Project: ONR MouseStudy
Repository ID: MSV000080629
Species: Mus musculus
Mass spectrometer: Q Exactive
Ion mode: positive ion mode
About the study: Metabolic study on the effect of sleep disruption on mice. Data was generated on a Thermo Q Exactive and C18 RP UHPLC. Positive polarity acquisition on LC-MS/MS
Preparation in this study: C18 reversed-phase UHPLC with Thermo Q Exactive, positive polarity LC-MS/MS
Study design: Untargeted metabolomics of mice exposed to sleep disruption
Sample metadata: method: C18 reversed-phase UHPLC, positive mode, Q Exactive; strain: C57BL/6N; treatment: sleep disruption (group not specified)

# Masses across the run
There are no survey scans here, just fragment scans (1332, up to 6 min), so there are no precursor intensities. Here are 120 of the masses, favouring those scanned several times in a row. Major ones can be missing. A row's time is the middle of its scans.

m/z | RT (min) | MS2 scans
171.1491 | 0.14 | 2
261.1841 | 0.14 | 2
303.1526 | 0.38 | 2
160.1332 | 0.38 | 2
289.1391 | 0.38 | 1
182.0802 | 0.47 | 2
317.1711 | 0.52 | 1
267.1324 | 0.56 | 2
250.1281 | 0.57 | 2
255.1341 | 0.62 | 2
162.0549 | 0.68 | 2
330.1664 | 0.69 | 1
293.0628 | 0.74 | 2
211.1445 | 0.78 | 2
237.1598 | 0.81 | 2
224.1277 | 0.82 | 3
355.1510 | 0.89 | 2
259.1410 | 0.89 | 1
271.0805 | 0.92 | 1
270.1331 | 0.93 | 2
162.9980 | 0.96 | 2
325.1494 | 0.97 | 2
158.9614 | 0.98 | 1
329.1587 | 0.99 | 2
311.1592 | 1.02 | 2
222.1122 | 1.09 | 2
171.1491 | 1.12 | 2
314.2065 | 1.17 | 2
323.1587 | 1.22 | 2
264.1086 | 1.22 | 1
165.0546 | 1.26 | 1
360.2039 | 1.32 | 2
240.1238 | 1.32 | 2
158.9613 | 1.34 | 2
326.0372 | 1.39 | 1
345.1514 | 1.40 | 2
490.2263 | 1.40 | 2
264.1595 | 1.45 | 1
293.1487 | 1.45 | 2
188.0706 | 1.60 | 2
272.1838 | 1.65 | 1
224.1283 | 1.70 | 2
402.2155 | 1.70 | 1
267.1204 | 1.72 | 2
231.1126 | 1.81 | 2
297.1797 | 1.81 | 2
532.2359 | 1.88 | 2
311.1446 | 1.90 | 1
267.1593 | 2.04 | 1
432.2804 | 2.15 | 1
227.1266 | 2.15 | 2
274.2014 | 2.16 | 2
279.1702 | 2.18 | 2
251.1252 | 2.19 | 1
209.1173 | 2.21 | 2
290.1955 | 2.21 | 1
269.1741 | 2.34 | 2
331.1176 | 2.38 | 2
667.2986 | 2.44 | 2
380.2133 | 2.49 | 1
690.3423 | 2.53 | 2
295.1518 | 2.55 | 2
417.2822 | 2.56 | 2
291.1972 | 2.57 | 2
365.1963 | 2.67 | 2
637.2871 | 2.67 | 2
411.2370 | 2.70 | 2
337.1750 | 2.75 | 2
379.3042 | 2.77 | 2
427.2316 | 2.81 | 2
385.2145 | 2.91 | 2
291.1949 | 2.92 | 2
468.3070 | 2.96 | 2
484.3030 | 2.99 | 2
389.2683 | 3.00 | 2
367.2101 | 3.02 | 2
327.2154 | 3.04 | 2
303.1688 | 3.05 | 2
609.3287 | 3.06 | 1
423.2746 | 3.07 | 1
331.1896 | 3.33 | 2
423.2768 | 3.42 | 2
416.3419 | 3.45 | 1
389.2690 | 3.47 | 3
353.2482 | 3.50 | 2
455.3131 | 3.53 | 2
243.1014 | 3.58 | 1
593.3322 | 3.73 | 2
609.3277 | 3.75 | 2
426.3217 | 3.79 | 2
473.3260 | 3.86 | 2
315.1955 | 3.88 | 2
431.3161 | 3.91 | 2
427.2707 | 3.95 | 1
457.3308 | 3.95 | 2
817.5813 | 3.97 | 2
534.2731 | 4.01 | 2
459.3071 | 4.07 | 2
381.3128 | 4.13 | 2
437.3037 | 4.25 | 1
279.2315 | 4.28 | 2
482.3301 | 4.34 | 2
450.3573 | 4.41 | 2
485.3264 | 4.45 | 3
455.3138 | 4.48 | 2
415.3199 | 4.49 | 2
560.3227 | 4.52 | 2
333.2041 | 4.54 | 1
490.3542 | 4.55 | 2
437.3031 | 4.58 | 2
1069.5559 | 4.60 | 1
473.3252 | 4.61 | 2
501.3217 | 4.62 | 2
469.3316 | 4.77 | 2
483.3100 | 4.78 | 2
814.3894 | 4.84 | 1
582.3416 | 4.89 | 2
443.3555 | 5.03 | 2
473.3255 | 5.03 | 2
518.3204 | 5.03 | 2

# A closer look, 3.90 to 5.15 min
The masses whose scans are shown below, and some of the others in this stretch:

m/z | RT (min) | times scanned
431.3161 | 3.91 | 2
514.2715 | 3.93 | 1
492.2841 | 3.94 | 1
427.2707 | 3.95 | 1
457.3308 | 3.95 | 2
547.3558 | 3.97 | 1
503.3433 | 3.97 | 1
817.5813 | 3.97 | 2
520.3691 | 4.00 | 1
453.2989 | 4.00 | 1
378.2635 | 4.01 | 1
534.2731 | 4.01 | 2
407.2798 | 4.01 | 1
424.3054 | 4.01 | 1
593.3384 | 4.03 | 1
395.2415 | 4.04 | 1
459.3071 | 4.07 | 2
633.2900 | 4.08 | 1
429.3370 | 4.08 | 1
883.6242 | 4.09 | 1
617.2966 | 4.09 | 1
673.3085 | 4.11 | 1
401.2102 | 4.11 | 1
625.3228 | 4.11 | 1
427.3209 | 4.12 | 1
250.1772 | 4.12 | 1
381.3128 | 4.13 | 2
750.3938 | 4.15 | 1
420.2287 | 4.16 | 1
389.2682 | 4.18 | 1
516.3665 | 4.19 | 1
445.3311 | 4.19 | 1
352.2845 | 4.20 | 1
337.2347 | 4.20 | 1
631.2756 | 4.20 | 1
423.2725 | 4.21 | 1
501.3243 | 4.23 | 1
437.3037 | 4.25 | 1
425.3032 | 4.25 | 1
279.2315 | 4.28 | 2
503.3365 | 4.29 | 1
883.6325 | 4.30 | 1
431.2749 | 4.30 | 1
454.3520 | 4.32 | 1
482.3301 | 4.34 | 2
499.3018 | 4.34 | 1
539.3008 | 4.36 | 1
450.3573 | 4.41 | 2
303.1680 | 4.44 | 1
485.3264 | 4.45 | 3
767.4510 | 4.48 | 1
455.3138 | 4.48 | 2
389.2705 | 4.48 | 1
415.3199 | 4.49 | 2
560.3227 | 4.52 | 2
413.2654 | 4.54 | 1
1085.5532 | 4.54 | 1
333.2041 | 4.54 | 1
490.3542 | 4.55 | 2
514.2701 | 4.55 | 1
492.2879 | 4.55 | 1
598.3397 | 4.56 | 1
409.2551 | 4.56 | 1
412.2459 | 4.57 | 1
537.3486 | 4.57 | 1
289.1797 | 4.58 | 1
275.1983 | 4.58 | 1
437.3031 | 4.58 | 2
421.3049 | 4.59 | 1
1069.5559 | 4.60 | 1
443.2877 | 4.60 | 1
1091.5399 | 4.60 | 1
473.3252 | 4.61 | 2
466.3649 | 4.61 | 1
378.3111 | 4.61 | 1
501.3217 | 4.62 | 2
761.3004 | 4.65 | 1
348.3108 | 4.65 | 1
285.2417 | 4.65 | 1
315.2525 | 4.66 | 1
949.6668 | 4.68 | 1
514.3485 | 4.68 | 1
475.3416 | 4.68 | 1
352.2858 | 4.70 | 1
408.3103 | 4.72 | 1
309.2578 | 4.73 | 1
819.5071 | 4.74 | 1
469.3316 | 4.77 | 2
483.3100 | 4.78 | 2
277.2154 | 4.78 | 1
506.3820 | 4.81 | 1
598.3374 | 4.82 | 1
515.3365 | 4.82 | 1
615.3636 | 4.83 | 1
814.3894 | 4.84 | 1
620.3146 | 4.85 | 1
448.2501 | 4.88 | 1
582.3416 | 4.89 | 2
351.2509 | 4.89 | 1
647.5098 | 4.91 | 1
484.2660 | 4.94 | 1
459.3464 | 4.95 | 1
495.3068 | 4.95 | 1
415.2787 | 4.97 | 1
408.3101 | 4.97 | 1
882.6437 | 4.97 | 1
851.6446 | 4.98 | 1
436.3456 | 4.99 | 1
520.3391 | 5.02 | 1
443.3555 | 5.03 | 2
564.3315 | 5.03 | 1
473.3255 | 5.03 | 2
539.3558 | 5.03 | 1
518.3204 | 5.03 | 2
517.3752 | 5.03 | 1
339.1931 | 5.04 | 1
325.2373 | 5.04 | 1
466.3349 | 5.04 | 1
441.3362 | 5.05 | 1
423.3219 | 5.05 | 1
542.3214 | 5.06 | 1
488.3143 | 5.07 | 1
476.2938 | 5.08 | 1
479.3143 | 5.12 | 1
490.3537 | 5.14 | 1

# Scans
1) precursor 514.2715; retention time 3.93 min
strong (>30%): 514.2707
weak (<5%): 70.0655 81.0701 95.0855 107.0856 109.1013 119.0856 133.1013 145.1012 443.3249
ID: Fragments with one fitting formula: 145.1012 C11H13+, 119.0856 C9H11+, 109.1013 C8H13+, 107.0856 C8H11+, 95.0855 C7H11+, 81.0701 C6H9+, 70.0655 C4H8N+. No confident formula. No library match.

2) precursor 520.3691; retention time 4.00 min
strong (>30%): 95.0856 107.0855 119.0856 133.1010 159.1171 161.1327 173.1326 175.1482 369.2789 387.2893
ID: Fragments with one fitting formula: 173.1326 C13H17+, 161.1327 C12H17+, 159.1171 C12H15+, 119.0856 C9H11+, 107.0855 C8H11+, 95.0856 C7H11+. Candidate ion formulas, none certain: C27H54NO6S+ 0.12. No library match.

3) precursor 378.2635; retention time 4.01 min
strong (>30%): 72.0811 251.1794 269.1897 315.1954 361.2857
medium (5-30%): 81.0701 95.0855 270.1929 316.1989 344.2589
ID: Composition C22H36NO4+; not identified further. A better scan would help confirm this.
Fragment ions: m/z 81.0701 C6H9+; m/z 95.0855 C7H11+; m/z 251.1794 C19H23+; m/z 269.1897 C19H25O+; m/z 315.1954 C20H27O3+

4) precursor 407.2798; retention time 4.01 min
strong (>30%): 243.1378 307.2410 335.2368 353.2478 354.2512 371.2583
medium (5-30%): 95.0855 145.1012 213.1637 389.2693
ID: [M+H]+, C24H38O5, CC(CCC(=O)O)C1CCC2C3C(O)CC4CC(O)CCC4(C)C3CC(=O)C12C, 3-alpha-7-beta-12-keto [level 2].
Fragment ions: m/z 95.0855 C7H11+; m/z 145.1012 C11H13+; m/z 213.1637 C16H21+; m/z 307.2410 C23H31+; m/z 335.2368 C24H31O+; m/z 353.2478 C24H33O2+ (3 H2O lost); m/z 371.2583 C24H35O3+ (2 H2O lost); m/z 389.2693 C24H37O4+ (H2O lost)

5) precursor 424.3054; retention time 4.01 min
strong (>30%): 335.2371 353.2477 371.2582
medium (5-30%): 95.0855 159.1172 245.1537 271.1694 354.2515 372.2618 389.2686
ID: Appears at about the same time as scan 4, and the two masses fit one molecule, C24H38O5, as [M+H]+ there and [M+NH4]+ here. Without that clue: [M+NH4]+ of C24H38O5; probably CC(CCC(=O)O)C1CCC2C3C(=O)C(O)C4CC(O)CCC4(C)C3CCC12C or a near isomer.
Possible structures for C24H38O5 [M+NH4]+ (probability): CC(CCC(=O)O)C1CCC2C3C(=O)C(O)C4CC(O)CCC4(C)C3CCC12C (0.14); other (0.86)
Fragment ions: m/z 95.0855 C7H11+; m/z 159.1172 C12H15+; m/z 335.2371 C24H31O+; m/z 353.2477 C24H33O2+; m/z 371.2582 C24H35O3+ (2 H2O + NH3 lost); m/z 389.2686 C24H37O4+ (H2O + NH3 lost)

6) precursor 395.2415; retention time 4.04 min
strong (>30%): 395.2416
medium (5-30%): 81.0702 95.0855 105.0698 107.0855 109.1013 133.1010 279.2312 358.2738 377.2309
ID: Likely formula C20H36O6 ([M+Na]+, ion C20H36NaO6+).
Fragment ions: m/z 81.0702 C6H9+; m/z 95.0855 C7H11+; m/z 105.0698 C8H9+; m/z 107.0855 C8H11+; m/z 109.1013 C8H13+; m/z 377.2309 C20H34NaO5+ (H2O lost); m/z 395.2416 C20H36NaO6+ precursor

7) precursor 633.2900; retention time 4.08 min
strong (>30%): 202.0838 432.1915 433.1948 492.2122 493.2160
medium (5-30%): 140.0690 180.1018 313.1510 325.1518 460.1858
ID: No confident formula. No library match.

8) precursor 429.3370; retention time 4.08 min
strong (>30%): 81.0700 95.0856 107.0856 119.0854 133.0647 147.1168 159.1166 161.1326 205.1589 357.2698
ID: Composition C28H45O3+; not identified further.
Fragment ions: m/z 81.0700 C6H9+; m/z 95.0856 C7H11+; m/z 107.0856 C8H11+; m/z 119.0854 C9H11+; m/z 133.0647 C9H9O+; m/z 147.1168 C11H15+; m/z 159.1166 C12H15+; m/z 161.1326 C12H17+; m/z 205.1589 C14H21O+

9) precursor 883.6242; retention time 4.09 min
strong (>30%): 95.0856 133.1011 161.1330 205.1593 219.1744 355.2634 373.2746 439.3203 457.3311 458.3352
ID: Tentatively the lipid CAR 17:2;O2 (C24H43NO6, [2M+H]+). Another ion of the same compound would help confirm this.
Fragment ions: m/z 95.0856 C7H11+; m/z 161.1330 C12H17+; m/z 205.1593 C14H21O+; m/z 219.1744 C15H23O+; m/z 355.2634 C24H35O2+; m/z 373.2746 C24H37O3+; m/z 439.3203 C29H43O3+; m/z 457.3311 C29H45O4+

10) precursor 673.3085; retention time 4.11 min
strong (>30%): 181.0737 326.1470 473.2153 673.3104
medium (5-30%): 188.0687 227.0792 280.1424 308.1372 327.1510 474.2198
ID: Likely formula C37H42N6O5 ([M+Na]+, ion C37H42N6NaO5+).
Fragment ions: m/z 181.0737 C10H10N2Na+; m/z 188.0687 C9H11NNaO2+; m/z 227.0792 C11H12N2NaO2+; m/z 280.1424 C15H19N3NaO+; m/z 673.3104 C37H42N6NaO5+ precursor

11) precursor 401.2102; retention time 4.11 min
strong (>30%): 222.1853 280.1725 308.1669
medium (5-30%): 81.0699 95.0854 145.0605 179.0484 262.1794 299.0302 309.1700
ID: Likely formula C19H32N2O5S ([M+H]+, ion C19H33N2O5S+). A better scan would help confirm this.
Fragment ions: m/z 81.0699 C6H9+; m/z 95.0854 C7H11+; m/z 145.0605 C5H9N2O3+; m/z 222.1853 C14H24NO+; m/z 262.1794 C16H24NO2+; m/z 280.1725 C16H26NOS+; m/z 308.1669 C17H26NO2S+ (C2H7NO3 lost)

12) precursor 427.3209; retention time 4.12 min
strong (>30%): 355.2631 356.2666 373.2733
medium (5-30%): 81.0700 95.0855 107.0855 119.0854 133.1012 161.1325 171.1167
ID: Composition C28H43O3+; not identified further. A better scan would help confirm this.
Fragment ions: m/z 81.0700 C6H9+; m/z 95.0855 C7H11+; m/z 107.0855 C8H11+; m/z 119.0854 C9H11+; m/z 161.1325 C12H17+; m/z 171.1167 C13H15+; m/z 355.2631 C24H35O2+ (C4H8O lost); m/z 373.2733 C24H37O3+ (C4H6 lost)

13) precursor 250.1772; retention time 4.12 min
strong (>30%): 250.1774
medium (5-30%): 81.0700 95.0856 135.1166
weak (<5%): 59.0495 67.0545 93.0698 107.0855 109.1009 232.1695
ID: Likely formula C13H25NO2 ([M+Na]+, ion C13H25NNaO2+). Another ion of the same compound would help confirm this.
Fragment ions: m/z 59.0495 C3H7O+; m/z 67.0545 C5H7+; m/z 81.0700 C6H9+; m/z 93.0698 C7H9+; m/z 95.0856 C7H11+; m/z 107.0855 C8H11+; m/z 109.1009 C8H13+; m/z 135.1166 C10H15+; m/z 250.1774 C13H25NNaO2+ precursor

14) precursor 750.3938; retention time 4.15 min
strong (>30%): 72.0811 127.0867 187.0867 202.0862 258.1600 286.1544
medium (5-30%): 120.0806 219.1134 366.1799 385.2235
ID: Composition C42H52N7O6+; not identified further. Likely class: Polypeptides.
Fragment ions: m/z 72.0811 C4H10N+; m/z 120.0806 C8H10N+; m/z 127.0867 C6H11N2O+; m/z 187.0867 C11H11N2O+; m/z 202.0862 C12H12NO2+; m/z 219.1134 C12H15N2O2+; m/z 258.1600 C15H20N3O+; m/z 286.1544 C16H20N3O2+; m/z 385.2235 C21H29N4O3+

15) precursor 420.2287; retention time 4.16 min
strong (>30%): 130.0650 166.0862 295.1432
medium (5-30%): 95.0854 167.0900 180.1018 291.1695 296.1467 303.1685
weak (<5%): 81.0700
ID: Tentative composition C25H30N3O3+.
Fragment ions: m/z 95.0854 C7H11+; m/z 130.0650 C9H8N+; m/z 166.0862 C9H12NO2+; m/z 180.1018 C10H14NO2+; m/z 291.1695 C16H23N2O3+; m/z 295.1432 C18H19N2O2+; m/z 303.1685 C17H23N2O3+

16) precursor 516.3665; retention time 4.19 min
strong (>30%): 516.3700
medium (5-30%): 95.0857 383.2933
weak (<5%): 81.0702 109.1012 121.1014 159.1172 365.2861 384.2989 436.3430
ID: Tentative composition C31H50NO5+.
Possible structures for C31H49NO5 [M+H]+ (probability): CC(=O)OC1CC2(C)C(CC(O)C3C4(C)CC(N)C(O)C(C)C4CCC32C)C1=C(CC=C(C)C)C(C)=O (0.19); CC(=O)OC1CC2(C)C(C1=C(CC=C(C)C)C(C)=O)C(N)C(O)C1C3(C)CCC(O)C(C)C3CCC12C (0.08); CC(=O)OC1CC2(C)C(CC(O)C3C4(C)C(N)CC(O)C(C)C4CCC32C)C1=C(CC=C(C)C)C(C)=O (0.04); other (0.69)
Fragment ions: m/z 81.0702 C6H9+; m/z 95.0857 C7H11+; m/z 109.1012 C8H13+; m/z 159.1172 C12H15+; m/z 365.2861 C26H37O+; m/z 383.2933 C26H39O2+; m/z 436.3430 C26H46NO4+ (C5H4O lost); m/z 516.3700 C31H50NO5+ precursor

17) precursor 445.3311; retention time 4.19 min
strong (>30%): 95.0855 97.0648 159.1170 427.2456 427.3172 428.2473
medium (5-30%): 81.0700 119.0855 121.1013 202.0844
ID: Likely formula C28H44O4 ([M+H]+, ion C28H45O4+).
Fragment ions: m/z 81.0700 C6H9+; m/z 95.0855 C7H11+; m/z 97.0648 C6H9O+; m/z 119.0855 C9H11+; m/z 159.1170 C12H15+

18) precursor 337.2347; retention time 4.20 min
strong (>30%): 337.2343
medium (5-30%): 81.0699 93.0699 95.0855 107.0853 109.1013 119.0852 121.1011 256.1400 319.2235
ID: Likely formula C18H34O4 ([M+Na]+, ion C18H34NaO4+). A better scan would help confirm this.
Fragment ions: m/z 81.0699 C6H9+; m/z 93.0699 C7H9+; m/z 95.0855 C7H11+; m/z 107.0853 C8H11+; m/z 109.1013 C8H13+; m/z 119.0852 C9H11+; m/z 319.2235 C18H32NaO3+ (H2O lost); m/z 337.2343 C18H34NaO4+ precursor

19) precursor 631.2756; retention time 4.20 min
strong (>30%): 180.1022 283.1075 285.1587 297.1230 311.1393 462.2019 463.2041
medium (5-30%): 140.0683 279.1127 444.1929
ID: No confident formula. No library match.

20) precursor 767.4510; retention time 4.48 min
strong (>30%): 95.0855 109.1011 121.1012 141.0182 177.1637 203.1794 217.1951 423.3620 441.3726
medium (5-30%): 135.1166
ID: [M+H]+ of C41H66O13; probably Soyasaponin IV, CC1(C)CC(O)C2(C)CCC3(C)C(=CCC4C5(C)CCC(OC6OC(C(=O)O)C(O)C(O)C6OC6OCC(O)C(O)C6O)C(C)(CO)C5CCC43C)C2C1 or a near isomer.
Possible structures for C41H66O13 [M+H]+ (probability): Soyasaponin IV, CC1(C)CC(O)C2(C)CCC3(C)C(=CCC4C5(C)CCC(OC6OC(C(=O)O)C(O)C(O)C6OC6OCC(O)C(O)C6O)C(C)(CO)C5CCC43C)C2C1 (0.30); CC1(C)CC(O)C2(C)CCC3(C)C(=CCC4C5(C)CCC(OC6OC(C(=O)O)C(O)C(O)C6OC6OC(CO)C(O)C6O)C(C)(CO)C5CCC43C)C2C1 (0.05); other (0.65)
Fragment ions: m/z 95.0855 C7H11+; m/z 109.1011 C8H13+; m/z 135.1166 C10H15+; m/z 141.0182 C6H5O4+; m/z 177.1637 C13H21+; m/z 203.1794 C15H23+; m/z 217.1951 C16H25+; m/z 423.3620 C30H47O+; m/z 441.3726 C30H49O2+

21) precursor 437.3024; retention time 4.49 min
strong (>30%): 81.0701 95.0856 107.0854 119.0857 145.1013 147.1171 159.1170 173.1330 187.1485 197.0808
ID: Composition C29H41O3+; not identified further.
Fragment ions: m/z 81.0701 C6H9+; m/z 95.0856 C7H11+; m/z 107.0854 C8H11+; m/z 119.0857 C9H11+; m/z 145.1013 C11H13+; m/z 147.1171 C11H15+; m/z 159.1170 C12H15+; m/z 173.1330 C13H17+; m/z 187.1485 C14H19+

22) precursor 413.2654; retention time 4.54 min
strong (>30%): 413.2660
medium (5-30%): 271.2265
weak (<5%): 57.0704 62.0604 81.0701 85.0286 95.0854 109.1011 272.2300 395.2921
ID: Likely formula C24H38O4 ([M+Na]+, ion C24H38NaO4+).
Possible structures for C24H38O4 [M+Na]+ (probability): Apocholic acid, CC(CCC(=O)O)C1CCC2=C3CCC4CC(O)CCC4(C)C3CC(O)C21C (0.10); CC(CCC(=O)O)C1CCC2C3CC(=O)C4CC(O)CCC4(C)C3CCC12C (0.08); 3beta,19-Dihydroxychol-5-en-24-oic Acid, CC(CCC(=O)O)C1CCC2C3CC=C4CC(O)CCC4(CO)C3CCC12C (0.05); other (0.77)
Fragment ions: m/z 57.0704 C4H9+; m/z 81.0701 C6H9+; m/z 85.0286 C4H5O2+; m/z 95.0854 C7H11+; m/z 109.1011 C8H13+; m/z 271.2265 C16H31O3+; m/z 413.2660 C24H38NaO4+ precursor

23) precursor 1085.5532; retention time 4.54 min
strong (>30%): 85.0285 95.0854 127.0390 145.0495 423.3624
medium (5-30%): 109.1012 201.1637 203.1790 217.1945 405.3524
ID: Likely formula C54H84O22 ([M+H]+, ion C54H85O22+).
Possible structures for C54H84O22 [M+H]+ (probability): CC1=C(O)C(=O)CC(OC2CC(C)(C)CC3C4=CCC5C6(C)CCC(OC7OC(C(=O)O)C(O)C(O)C7OC7OC(CO)C(O)C(O)C7OC7OC(CO)C(O)C(O)C7O)C(C)(CO)C6CCC5(C)C4(C)CCC23C)O1 (0.23); CC1=C(O)C(=O)CC(OC23CCC(C)(C)CC2C2=CCC4C5(C)CCC(OC6OC(C(=O)O)C(O)C(O)C6OC6OC(CO)C(O)C(O)C6OC6OC(CO)C(O)C(O)C6O)C(C)(CO)C5CCC4(C)C2(C)CC3C)O1 (0.03); other (0.74)
Fragment ions: m/z 85.0285 C4H5O2+; m/z 95.0854 C7H11+; m/z 109.1012 C8H13+; m/z 127.0390 C6H7O3+; m/z 145.0495 C6H9O4+; m/z 201.1637 C15H21+; m/z 203.1790 C15H23+; m/z 217.1945 C16H25+; m/z 405.3524 C30H45+; m/z 423.3624 C30H47O+

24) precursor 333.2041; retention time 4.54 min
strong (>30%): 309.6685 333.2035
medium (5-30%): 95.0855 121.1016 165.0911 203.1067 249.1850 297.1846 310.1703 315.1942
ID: Likely formula C20H28O4 ([M+H]+, ion C20H29O4+). A better scan would help confirm this.
Fragment ions: m/z 95.0855 C7H11+; m/z 165.0911 C10H13O2+; m/z 203.1067 C13H15O2+; m/z 249.1850 C16H25O2+ (C4H4O2 lost); m/z 297.1846 C20H25O2+ (2 H2O lost); m/z 315.1942 C20H27O3+ (H2O lost); m/z 333.2035 C20H29O4+ precursor

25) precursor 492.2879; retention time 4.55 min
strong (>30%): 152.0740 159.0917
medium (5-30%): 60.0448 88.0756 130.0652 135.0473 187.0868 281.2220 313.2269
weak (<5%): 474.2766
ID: Tentative composition C26H42N3O4S+.
Possible structures for C26H41N3O4S [M+H]+ (probability): CCCCCCCCCC(=O)NC(Cc1c[nH]c2ccccc12)C(=O)NC(CO)CCS(C)=O (in silico) (0.17); other (0.83)
Fragment ions: m/z 60.0448 C2H6NO+; m/z 88.0756 C4H10NO+; m/z 130.0652 C9H8N+; m/z 135.0473 C5H11O2S+; m/z 152.0740 C5H14NO2S+; m/z 159.0917 C10H11N2+; m/z 187.0868 C11H11N2O+; m/z 281.2220 C16H29N2O2+; m/z 313.2269 C20H29N2O+; m/z 474.2766 C26H40N3O3S+ (H2O lost)

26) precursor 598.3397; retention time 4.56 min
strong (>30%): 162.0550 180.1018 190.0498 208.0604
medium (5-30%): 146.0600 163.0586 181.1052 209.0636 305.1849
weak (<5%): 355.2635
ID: Candidate ion formulas, none certain: C31H52NO8S+ 0.08. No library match.

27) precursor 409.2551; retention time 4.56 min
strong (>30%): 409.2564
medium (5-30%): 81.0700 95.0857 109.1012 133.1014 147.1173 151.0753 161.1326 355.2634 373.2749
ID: Likely formula C21H38O6 ([M+Na]+, ion C21H38NaO6+). Another ion of the same compound would help confirm this.
Fragment ions: m/z 81.0700 C6H9+; m/z 95.0857 C7H11+; m/z 109.1012 C8H13+; m/z 147.1173 C11H15+; m/z 151.0753 C9H11O2+; m/z 161.1326 C12H17+; m/z 409.2564 C21H38NaO6+ precursor

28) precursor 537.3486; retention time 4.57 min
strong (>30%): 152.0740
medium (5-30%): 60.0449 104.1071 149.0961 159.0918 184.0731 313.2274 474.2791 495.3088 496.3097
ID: Fragments with one fitting formula: 159.0918 C10H11N2+, 104.1071 C5H14NO+, 60.0449 C2H6NO+. No confident formula. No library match.

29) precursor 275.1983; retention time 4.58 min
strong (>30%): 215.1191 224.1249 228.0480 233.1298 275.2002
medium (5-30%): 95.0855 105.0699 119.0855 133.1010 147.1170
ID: Composition C18H27O2+; not identified further.
Fragment ions: m/z 95.0855 C7H11+; m/z 105.0699 C8H9+; m/z 119.0855 C9H11+; m/z 147.1170 C11H15+; m/z 275.2002 C18H27O2+ precursor

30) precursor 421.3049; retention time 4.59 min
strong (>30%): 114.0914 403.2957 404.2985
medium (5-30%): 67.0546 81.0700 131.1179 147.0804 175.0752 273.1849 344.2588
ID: Likely formula C24H40N2O4 ([M+H]+, ion C24H41N2O4+).
Fragment ions: m/z 67.0546 C5H7+; m/z 81.0700 C6H9+; m/z 114.0914 C6H12NO+; m/z 131.1179 C6H15N2O+; m/z 147.0804 C10H11O+; m/z 175.0752 C11H11O2+; m/z 273.1849 C18H25O2+; m/z 344.2588 C22H34NO2+ (C2H7NO2 lost); m/z 403.2957 C24H39N2O3+ (H2O lost)

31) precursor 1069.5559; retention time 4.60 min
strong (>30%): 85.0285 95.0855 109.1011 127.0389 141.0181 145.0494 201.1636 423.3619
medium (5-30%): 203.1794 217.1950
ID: [M+H]+ of C54H84O21; probably Soyasaponin bg, CC1=C(O)C(=O)CC(OC2CC(C)(C)CC3C4=CCC5C6(C)CCC(OC7OC(C(=O)O)C(O)C(O)C7OC7OC(CO)C(O)C(O)C7OC7OC(C)C(O)C(O)C7O)C(C)(CO)C6CCC5(C)C4(C)CCC23C)O1 or a near isomer.
Possible structures (probability): Soyasaponin bg, CC1=C(O)C(=O)CC(OC2CC(C)(C)CC3C4=CCC5C6(C)CCC(OC7OC(C(=O)O)C(O)C(O)C7OC7OC(CO)C(O)C(O)C7OC7OC(C)C(O)C(O)C7O)C(C)(CO)C6CCC5(C)C4(C)CCC23C)O1 as [M+H]+ (0.21); Primulic acid, CC1OC(OC2C(OC3CCC4(C)C(CCC5(C)C4CC=C4C6CC(C)(C)CCC6(CO)C(O)CC45C)C3(C)C)OC(C(=O)O)C(OC3OC(COC4OC(CO)C(O)C(O)C4O)C(O)C(O)C3O)C2O)C(O)C(O)C1O as [M+H-2H2O]+ (0.03); other (0.76)
Fragment ions: m/z 85.0285 C4H5O2+; m/z 95.0855 C7H11+; m/z 109.1011 C8H13+; m/z 127.0389 C6H7O3+; m/z 141.0181 C6H5O4+; m/z 145.0494 C6H9O4+; m/z 201.1636 C15H21+; m/z 203.1794 C15H23+; m/z 217.1950 C16H25+; m/z 423.3619 C30H47O+

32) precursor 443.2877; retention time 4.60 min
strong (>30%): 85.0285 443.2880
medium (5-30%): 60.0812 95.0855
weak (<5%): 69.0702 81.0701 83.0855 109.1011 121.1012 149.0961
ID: Appears at about the same time as scan 30, and the two masses fit one molecule, C24H40N2O4, as [M+H]+ there and [M+Na]+ here. So this ion is probably C24H40N2NaO4+.
Fragment ions: m/z 60.0812 C3H10N+; m/z 69.0702 C5H9+; m/z 81.0701 C6H9+; m/z 83.0855 C6H11+; m/z 85.0285 C4H5O2+; m/z 95.0855 C7H11+; m/z 109.1011 C8H13+; m/z 149.0961 C10H13O+; m/z 443.2880 C24H40N2NaO4+ precursor

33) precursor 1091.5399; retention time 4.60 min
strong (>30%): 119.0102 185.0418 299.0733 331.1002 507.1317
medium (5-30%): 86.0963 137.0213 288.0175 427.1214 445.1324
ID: Appears at about the same time as scan 31, and together they fit one molecule, C54H84O21, as [M+H]+ there and [M+Na]+ here. From this scan alone: Fragments with one fitting formula: 86.0963 C5H12N+. No confident formula. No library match.

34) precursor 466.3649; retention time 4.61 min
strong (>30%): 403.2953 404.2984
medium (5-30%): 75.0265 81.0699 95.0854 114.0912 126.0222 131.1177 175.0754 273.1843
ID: Fragments with one fitting formula: 95.0854 C7H11+, 81.0699 C6H9+. No confident formula. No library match.

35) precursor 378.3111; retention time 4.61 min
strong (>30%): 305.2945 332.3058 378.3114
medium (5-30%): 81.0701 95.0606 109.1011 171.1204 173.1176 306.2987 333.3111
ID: Likely formula C22H39N3O2 ([M+H]+, ion C22H40N3O2+).
Fragment ions: m/z 81.0701 C6H9+; m/z 95.0606 C5H7N2+; m/z 109.1011 C8H13+; m/z 305.2945 C20H37N2+ (C2H3NO2 lost); m/z 332.3058 C21H38N3+ (CH2O2 lost); m/z 378.3114 C22H40N3O2+ precursor

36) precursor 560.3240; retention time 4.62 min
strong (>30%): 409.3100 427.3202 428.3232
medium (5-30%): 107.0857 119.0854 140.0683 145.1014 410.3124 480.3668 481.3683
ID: Tentative composition C28H50NO8S+.

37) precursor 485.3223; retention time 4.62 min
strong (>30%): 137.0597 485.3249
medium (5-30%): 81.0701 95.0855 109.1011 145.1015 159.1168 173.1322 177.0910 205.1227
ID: Fragments with one fitting formula: 173.1322 C13H17+, 159.1168 C12H15+, 145.1015 C11H13+, 109.1011 C8H13+, 95.0855 C7H11+, 81.0701 C6H9+. Candidate ion formulas, none certain: C25H45N2O7+ 0.18. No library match. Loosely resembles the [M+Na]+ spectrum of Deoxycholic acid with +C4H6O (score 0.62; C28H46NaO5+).

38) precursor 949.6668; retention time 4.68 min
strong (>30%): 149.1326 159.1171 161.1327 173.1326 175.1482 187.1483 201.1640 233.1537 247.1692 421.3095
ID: Fragments with one fitting formula: 173.1326 C13H17+, 161.1327 C12H17+, 159.1171 C12H15+, 149.1326 C11H17+. No confident formula. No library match.

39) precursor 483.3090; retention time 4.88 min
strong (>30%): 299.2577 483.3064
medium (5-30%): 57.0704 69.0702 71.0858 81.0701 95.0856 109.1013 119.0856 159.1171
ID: Tentative composition C28H44NaO5+. A better scan would help confirm this.
Fragment ions: m/z 57.0704 C4H9+; m/z 69.0702 C5H9+; m/z 71.0858 C5H11+; m/z 81.0701 C6H9+; m/z 95.0856 C7H11+; m/z 109.1013 C8H13+; m/z 119.0856 C9H11+; m/z 159.1171 C12H15+; m/z 299.2577 C18H35O3+; m/z 483.3064 C28H44NaO5+ precursor

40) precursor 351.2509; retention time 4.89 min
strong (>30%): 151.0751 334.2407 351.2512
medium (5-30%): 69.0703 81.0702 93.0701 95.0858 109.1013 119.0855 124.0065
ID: Likely formula C21H34O4 ([M+H]+, ion C21H35O4+). A better scan would help confirm this.
Fragment ions: m/z 69.0703 C5H9+; m/z 81.0702 C6H9+; m/z 93.0701 C7H9+; m/z 95.0858 C7H11+; m/z 109.1013 C8H13+; m/z 119.0855 C9H11+; m/z 151.0751 C9H11O2+; m/z 351.2512 C21H35O4+ precursor

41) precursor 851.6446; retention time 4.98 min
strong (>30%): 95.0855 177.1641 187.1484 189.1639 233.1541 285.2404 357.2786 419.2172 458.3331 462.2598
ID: Fragments with one fitting formula: 95.0855 C7H11+. No confident formula. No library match.

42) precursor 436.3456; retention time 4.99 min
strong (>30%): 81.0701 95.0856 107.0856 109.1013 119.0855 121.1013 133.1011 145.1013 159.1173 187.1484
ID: Fragments with one fitting formula: 159.1173 C12H15+, 145.1013 C11H13+, 119.0855 C9H11+, 109.1013 C8H13+, 107.0856 C8H11+, 95.0856 C7H11+, 81.0701 C6H9+. Candidate ion formulas, none certain: C23H50NO4S+ 0.16. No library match.

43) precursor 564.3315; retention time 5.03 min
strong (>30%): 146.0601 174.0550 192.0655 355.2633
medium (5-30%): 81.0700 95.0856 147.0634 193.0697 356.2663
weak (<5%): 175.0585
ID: Likely formula C34H45NO6 ([M+H]+, ion C34H46NO6+).
Possible structures for C34H45NO6 [M+H]+ (probability): CC(CCC(=O)O)C1CCC2C3C(=O)CC4CC(OC(=O)CC5C(=O)Nc6ccccc65)CCC4(C)C3CCC12C (in silico) (0.14); CC(CCC(=O)O)C1CCC2C3CCC4CC(OC(=O)CC5C(=O)Nc6ccccc65)CCC4(C)C3CC(=O)C12C (in silico) (0.05); other (0.81)
Fragment ions: m/z 81.0700 C6H9+; m/z 95.0856 C7H11+; m/z 146.0601 C9H8NO+; m/z 174.0550 C10H8NO2+; m/z 192.0655 C10H10NO3+; m/z 355.2633 C24H35O2+

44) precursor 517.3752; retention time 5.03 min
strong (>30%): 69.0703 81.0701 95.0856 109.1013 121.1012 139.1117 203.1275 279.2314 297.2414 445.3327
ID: Likely formula C28H52O8 ([M+H]+, ion C28H53O8+).
Fragment ions: m/z 69.0703 C5H9+; m/z 81.0701 C6H9+; m/z 95.0856 C7H11+; m/z 109.1013 C8H13+; m/z 139.1117 C9H15O+; m/z 203.1275 C10H19O4+; m/z 279.2314 C18H31O2+; m/z 297.2414 C18H33O3+; m/z 445.3327 C28H45O4+

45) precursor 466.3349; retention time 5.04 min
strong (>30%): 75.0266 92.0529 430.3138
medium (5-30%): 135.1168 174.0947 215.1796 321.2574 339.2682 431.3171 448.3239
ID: Level 3: related to the [M+H]+ ion of Met-DCA, CSCCC(NC(=O)CCC(C)C1CCC2C3CCC4CC(O)CCC4(C)C3CC(O)C12C)C(=O)O, with -C2H2O2 (-58.0055 Da). (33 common, 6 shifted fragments) That gives C27H47NO3S ([M+H]+). The formula is firmer than the structure.
Fragment ions: m/z 75.0266 C3H7S+; m/z 92.0529 C3H10NS+; m/z 135.1168 C10H15+; m/z 174.0947 C8H16NOS+; m/z 215.1796 C16H23+; m/z 321.2574 C24H33+; m/z 339.2682 C24H35O+; m/z 430.3138 C27H44NOS+ (2 H2O lost)

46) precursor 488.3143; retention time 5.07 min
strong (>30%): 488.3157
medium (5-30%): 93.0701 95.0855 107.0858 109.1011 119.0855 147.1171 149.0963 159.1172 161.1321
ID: Appears at about the same time as scan 45, and the two masses fit one molecule, C27H47NO3S, as [M+H]+ there and [M+Na]+ here. So this ion is probably C27H47NNaO3S+.
Fragment ions: m/z 93.0701 C7H9+; m/z 95.0855 C7H11+; m/z 107.0858 C8H11+; m/z 109.1011 C8H13+; m/z 119.0855 C9H11+; m/z 147.1171 C11H15+; m/z 149.0963 C10H13O+; m/z 159.1172 C12H15+; m/z 161.1321 C12H17+; m/z 488.3157 C27H47NNaO3S+ precursor

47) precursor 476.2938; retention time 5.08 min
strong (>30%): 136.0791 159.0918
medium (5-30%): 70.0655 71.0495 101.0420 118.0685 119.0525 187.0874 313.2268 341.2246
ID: Likely formula C26H41N3O3S ([M+H]+, ion C26H42N3O3S+). Likely class: Carboxylic acids and derivatives.
Possible structures for C26H41N3O3S [M+H]+ (probability): CCCCCCCCCC(=O)NC(Cc1c[nH]c2ccccc12)C(=O)NC(CO)CCSC (in silico) (0.17); other (0.83)
Fragment ions: m/z 70.0655 C4H8N+; m/z 71.0495 C4H7O+; m/z 101.0420 C5H9S+; m/z 118.0685 C5H12NS+; m/z 119.0525 C5H11OS+; m/z 136.0791 C5H14NOS+; m/z 159.0918 C10H11N2+; m/z 187.0874 C11H11N2O+; m/z 313.2268 C20H29N2O+

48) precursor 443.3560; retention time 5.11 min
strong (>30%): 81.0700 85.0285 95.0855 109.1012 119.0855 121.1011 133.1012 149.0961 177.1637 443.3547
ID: Tentative composition C25H48NO5+. What was isolated is the M+1 isotope of that ion.

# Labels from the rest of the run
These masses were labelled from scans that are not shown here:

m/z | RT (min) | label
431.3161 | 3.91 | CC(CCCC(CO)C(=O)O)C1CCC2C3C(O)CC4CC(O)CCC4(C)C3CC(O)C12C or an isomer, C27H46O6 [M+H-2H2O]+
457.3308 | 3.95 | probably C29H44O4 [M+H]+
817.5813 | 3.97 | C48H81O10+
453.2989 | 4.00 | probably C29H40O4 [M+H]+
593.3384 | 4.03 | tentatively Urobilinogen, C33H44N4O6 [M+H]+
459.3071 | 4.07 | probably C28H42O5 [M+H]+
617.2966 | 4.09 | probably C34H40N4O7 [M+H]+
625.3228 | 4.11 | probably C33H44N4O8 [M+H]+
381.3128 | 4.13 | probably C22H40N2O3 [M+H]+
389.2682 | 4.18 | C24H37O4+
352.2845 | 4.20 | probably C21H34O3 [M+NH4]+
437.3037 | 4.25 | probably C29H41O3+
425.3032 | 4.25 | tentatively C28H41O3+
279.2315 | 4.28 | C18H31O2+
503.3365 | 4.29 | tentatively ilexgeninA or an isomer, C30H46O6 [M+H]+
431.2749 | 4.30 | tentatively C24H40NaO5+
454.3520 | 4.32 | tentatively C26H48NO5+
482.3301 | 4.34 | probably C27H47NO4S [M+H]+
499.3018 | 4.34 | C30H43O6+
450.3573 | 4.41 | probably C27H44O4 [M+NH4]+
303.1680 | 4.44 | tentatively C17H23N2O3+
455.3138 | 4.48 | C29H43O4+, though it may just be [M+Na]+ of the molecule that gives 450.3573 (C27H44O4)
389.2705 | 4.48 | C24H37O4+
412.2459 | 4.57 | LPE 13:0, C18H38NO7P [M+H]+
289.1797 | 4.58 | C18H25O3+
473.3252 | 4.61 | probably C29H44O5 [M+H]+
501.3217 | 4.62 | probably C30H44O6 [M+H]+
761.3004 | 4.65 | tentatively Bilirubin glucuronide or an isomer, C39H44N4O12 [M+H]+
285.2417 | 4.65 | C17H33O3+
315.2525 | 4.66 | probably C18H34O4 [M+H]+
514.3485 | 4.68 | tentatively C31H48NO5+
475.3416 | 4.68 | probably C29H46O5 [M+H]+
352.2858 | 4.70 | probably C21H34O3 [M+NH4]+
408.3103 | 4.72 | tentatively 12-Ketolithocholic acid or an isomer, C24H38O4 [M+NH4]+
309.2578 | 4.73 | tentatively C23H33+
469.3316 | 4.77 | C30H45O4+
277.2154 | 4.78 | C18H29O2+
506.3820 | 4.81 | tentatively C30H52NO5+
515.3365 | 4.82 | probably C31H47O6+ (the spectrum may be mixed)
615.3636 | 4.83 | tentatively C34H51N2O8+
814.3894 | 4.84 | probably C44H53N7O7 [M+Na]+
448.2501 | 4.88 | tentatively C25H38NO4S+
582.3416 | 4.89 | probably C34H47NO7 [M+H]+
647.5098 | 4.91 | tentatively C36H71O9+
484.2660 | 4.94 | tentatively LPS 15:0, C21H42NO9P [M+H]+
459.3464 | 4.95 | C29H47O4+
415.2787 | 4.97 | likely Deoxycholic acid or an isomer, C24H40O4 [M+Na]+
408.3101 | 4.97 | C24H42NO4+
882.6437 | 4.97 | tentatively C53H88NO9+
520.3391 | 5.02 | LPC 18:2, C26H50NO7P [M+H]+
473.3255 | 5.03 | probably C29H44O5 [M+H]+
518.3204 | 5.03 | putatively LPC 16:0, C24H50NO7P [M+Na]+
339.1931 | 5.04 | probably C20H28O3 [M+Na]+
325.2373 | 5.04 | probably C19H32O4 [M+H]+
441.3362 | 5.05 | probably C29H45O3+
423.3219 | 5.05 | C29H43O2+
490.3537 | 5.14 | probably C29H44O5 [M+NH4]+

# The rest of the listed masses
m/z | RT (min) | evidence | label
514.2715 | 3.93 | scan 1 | no label
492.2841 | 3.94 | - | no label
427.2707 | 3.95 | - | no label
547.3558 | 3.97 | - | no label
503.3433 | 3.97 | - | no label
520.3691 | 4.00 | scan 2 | no label
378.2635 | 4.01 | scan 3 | probably C22H36NO4+
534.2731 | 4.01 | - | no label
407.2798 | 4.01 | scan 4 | putatively 3-alpha-7-beta-12-keto, C24H38O5 [M+H]+
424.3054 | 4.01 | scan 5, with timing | likely CC(CCC(=O)O)C1CCC2C3C(=O)C(O)C4CC(O)CCC4(C)C3CCC12C or an isomer, C24H38O5 [M+NH4]+, though it may just be [M+NH4]+ of the molecule that gives 407.2798 (putatively 3-alpha-7-beta-12-keto)
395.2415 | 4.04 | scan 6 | probably C20H36O6 [M+Na]+
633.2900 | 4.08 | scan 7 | no label
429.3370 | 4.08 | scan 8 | C28H45O3+
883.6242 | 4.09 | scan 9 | tentatively CAR 17:2;O2, C24H43NO6 [2M+H]+
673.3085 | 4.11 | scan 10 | probably C37H42N6O5 [M+Na]+
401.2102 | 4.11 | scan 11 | probably C19H32N2O5S [M+H]+
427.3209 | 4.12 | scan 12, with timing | probably [M+H-H2O]+ of the molecule that gives 445.3311 (C28H44O4)
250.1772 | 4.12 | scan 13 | probably C13H25NO2 [M+Na]+
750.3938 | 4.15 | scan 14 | C42H52N7O6+
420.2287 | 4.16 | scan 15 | tentatively C25H30N3O3+
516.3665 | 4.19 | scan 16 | tentatively C31H50NO5+
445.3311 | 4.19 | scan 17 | probably C28H44O4 [M+H]+
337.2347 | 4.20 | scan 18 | probably C18H34O4 [M+Na]+
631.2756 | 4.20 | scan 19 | no label
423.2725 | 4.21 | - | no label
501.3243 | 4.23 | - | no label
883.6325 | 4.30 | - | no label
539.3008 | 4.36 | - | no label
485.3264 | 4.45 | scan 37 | no label
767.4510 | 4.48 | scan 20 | likely Soyasaponin IV or an isomer, C41H66O13 [M+H]+
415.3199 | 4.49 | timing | probably [M+H-H2O]+ of the molecule that gives 450.3573 (C27H44O4)
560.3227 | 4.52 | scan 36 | tentatively C28H50NO8S+
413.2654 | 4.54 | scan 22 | probably C24H38O4 [M+Na]+
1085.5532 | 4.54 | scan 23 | probably C54H84O22 [M+H]+
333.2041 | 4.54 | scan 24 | probably C20H28O4 [M+H]+
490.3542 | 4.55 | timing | probably [M+NH4]+ of the molecule that gives 473.3252 (C29H44O5)
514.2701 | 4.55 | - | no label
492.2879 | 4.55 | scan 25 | tentatively C26H42N3O4S+
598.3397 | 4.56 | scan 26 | no label
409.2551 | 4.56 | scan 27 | probably C21H38O6 [M+Na]+
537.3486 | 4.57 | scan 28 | no label
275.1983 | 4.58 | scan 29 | C18H27O2+
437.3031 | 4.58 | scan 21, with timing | probably [M+H-2H2O]+ of the molecule that gives 473.3252 (C29H44O5)
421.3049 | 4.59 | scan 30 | probably C24H40N2O4 [M+H]+
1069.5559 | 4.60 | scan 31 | likely Soyasaponin bg or an isomer, C54H84O21 [M+H]+
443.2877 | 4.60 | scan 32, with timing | probably [M+Na]+ of the molecule that gives 421.3049 (C24H40N2O4)
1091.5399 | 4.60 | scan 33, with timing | probably [M+Na]+ of the molecule that gives 1069.5559 (likely Soyasaponin bg or an isomer)
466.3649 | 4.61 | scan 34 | no label
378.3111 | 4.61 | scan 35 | probably C22H39N3O2 [M+H]+
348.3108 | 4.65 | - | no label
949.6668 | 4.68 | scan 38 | no label
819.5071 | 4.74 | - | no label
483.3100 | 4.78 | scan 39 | tentatively C28H44NaO5+
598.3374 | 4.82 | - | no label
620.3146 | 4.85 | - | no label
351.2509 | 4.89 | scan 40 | probably C21H34O4 [M+H]+
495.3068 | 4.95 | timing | probably [M+Na]+ of the molecule that gives 473.3255 (C29H44O5)
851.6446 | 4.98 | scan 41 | no label
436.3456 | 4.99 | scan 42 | no label
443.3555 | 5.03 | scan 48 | perhaps an isotope peak of C25H48NO5+
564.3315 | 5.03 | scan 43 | probably C34H45NO6 [M+H]+
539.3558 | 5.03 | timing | probably [M+Na]+ of the molecule that gives 517.3752 (C28H52O8)
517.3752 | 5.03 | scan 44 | probably C28H52O8 [M+H]+
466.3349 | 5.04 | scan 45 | probably C27H47NO3S [M+H]+
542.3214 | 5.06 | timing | probably [M+Na]+ of the molecule that gives 520.3391 (LPC 18:2)
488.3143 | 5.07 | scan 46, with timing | probably [M+Na]+ of the molecule that gives 466.3349 (C27H47NO3S)
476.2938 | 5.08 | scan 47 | probably C26H41N3O3S [M+H]+
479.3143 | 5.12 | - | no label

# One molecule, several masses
- At 4.19 min, 2 masses probably come from one molecule, C28H44O4: 445.3311 [M+H]+ and 427.3209 [M+H-H2O]+.
- At 4.41 min, 2 masses probably come from one molecule, C27H44O4: 450.3573 [M+NH4]+ and 415.3199 [M+H-H2O]+.
- At 4.59 min, 2 masses probably come from one molecule, C24H40N2O4: 421.3049 [M+H]+ and 443.2877 [M+Na]+.
- At 4.60 min, 2 masses probably come from one molecule, likely Soyasaponin bg or an isomer (C54H84O21): 1069.5559 [M+H]+ and 1091.5399 [M+Na]+.
- At 4.61 min, 3 masses probably come from one molecule, C29H44O5: 473.3252 [M+H]+, 490.3542 [M+NH4]+ and 437.3031 [M+H-2H2O]+.
- At 5.02 min, 2 masses probably come from one molecule, LPC 18:2 (C26H50NO7P): 520.3391 [M+H]+ and 542.3214 [M+Na]+.
- At 5.03 min, 2 masses probably come from one molecule, C29H44O5: 473.3255 [M+H]+ and 495.3068 [M+Na]+.
- At 5.03 min, 2 masses probably come from one molecule, C28H52O8: 517.3752 [M+H]+ and 539.3558 [M+Na]+.
- At 5.04 min, 2 masses probably come from one molecule, C27H47NO3S: 466.3349 [M+H]+ and 488.3143 [M+Na]+.